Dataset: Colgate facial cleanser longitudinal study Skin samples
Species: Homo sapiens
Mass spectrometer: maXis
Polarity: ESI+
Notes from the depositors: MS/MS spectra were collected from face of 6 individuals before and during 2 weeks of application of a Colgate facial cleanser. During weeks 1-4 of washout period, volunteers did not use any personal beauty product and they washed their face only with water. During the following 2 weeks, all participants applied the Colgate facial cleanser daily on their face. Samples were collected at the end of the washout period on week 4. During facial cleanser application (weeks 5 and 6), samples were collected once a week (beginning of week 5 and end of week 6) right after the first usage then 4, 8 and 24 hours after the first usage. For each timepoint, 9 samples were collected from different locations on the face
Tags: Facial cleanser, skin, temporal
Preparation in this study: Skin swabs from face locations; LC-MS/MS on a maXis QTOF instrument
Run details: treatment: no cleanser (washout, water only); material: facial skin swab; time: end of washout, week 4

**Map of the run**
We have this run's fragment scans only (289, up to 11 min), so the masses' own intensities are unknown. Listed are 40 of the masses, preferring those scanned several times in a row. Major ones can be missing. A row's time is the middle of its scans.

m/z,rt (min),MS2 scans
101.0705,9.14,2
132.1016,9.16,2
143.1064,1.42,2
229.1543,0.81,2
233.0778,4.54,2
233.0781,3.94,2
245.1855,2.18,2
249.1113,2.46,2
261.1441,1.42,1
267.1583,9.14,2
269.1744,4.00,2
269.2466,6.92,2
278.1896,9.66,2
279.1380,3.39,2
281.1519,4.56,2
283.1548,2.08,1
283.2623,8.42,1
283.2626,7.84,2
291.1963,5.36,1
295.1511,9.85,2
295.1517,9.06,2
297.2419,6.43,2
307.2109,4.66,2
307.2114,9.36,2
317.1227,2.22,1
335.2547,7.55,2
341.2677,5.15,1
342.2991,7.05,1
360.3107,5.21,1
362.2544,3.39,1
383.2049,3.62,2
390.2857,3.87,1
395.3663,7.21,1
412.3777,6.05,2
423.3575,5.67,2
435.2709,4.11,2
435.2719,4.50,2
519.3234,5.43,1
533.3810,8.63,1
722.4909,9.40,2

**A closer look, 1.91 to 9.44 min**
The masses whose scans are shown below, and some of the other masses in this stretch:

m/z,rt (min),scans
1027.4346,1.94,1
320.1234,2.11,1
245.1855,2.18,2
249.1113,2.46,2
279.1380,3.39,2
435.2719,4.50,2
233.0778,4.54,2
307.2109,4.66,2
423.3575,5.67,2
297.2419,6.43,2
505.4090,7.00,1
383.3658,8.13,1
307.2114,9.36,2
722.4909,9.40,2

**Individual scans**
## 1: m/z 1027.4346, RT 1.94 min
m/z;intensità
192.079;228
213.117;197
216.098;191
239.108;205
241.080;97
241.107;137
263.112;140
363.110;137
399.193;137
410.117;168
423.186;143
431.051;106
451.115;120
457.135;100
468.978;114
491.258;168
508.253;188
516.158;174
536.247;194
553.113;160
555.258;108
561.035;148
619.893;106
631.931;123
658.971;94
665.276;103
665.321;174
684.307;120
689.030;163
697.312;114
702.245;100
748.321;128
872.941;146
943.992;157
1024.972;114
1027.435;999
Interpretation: Ion formula probably C49H71O23+. Estimated probability 0.58.
Candidates for C49H70O23 [M+H]+, with the chance of each:
- Demycarosyl-mithramycin, COC(C(=O)O)C1Cc2cc3cc(OC4CC(OC5CC(O)C(O)C(C)O5)C(O)C(C)O4)c(C)c(O)c3c(O)c2C(=O)C1OC1CC(OC2CC(OC3CC(C)(O)C(O)C(C)O3)C(O)C(C)O2)C(O)C(C)O1 (0.20)
- other (0.80)
Fragment ions:
- 1027.435: C49H71O23+ (precursor)
- 697.312: C27H53O20+
- 665.276: C33H45O14+
- 491.258: C34H35O3+
- 451.115: C28H19O6+
- 423.186: C18H31O11+
- 399.193: C27H27O3+
- 363.110: C11H23O13+
- 263.112: C11H19O7+
- 241.107: C12H17O5+
- 239.108: C16H15O2+

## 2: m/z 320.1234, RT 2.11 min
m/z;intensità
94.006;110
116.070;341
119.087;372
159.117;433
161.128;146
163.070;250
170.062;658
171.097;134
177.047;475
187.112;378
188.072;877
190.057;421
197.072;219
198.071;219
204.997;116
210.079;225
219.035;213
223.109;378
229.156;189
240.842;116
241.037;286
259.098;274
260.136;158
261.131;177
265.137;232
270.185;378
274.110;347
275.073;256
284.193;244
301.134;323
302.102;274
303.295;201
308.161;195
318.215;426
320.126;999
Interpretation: Small ions: 159.117 C12H15+, 119.087 C9H11+, 116.070 C5H10NO2+.

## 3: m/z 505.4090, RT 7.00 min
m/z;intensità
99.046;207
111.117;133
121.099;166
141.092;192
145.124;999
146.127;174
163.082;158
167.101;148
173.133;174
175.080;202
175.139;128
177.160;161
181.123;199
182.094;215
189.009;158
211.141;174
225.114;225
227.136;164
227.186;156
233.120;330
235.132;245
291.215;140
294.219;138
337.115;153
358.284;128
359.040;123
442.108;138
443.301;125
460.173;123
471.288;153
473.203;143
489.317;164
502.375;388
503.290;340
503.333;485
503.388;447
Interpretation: Ion formula probably C28H57O7+. A better scan would help confirm this. Some main peaks are unassigned, so the spectrum may be mixed.

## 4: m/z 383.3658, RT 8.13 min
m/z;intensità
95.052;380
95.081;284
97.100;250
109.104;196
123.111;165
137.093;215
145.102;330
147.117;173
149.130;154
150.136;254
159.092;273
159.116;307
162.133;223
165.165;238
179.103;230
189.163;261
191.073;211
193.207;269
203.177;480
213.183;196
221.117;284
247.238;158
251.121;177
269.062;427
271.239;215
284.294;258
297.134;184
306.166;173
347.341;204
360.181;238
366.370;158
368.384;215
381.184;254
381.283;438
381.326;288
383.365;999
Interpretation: Ion formula probably C28H47+. A better scan would help confirm this. Some main peaks are unassigned, so the spectrum may be mixed.

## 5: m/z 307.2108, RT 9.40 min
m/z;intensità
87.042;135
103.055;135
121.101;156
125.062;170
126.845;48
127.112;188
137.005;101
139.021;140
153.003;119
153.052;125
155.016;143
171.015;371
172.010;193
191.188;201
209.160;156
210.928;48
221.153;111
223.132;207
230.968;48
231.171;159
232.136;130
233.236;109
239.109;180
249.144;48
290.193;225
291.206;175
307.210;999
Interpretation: Small ions: 121.101 C9H13+, 103.055 C8H7+.

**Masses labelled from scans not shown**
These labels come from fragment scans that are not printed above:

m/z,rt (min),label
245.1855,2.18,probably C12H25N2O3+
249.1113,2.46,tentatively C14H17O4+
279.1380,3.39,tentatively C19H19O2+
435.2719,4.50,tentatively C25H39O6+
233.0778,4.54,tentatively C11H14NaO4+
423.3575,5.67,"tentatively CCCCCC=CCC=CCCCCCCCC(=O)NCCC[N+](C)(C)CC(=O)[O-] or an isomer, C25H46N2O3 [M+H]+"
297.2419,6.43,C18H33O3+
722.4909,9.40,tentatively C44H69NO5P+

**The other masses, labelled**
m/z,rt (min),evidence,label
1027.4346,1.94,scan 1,tentatively C49H71O23+
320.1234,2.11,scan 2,unknown
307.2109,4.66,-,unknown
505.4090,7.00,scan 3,tentatively C28H57O7+ (the spectrum may be mixed)
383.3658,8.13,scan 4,tentatively C28H47+ (the spectrum may be mixed)
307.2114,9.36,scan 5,unknown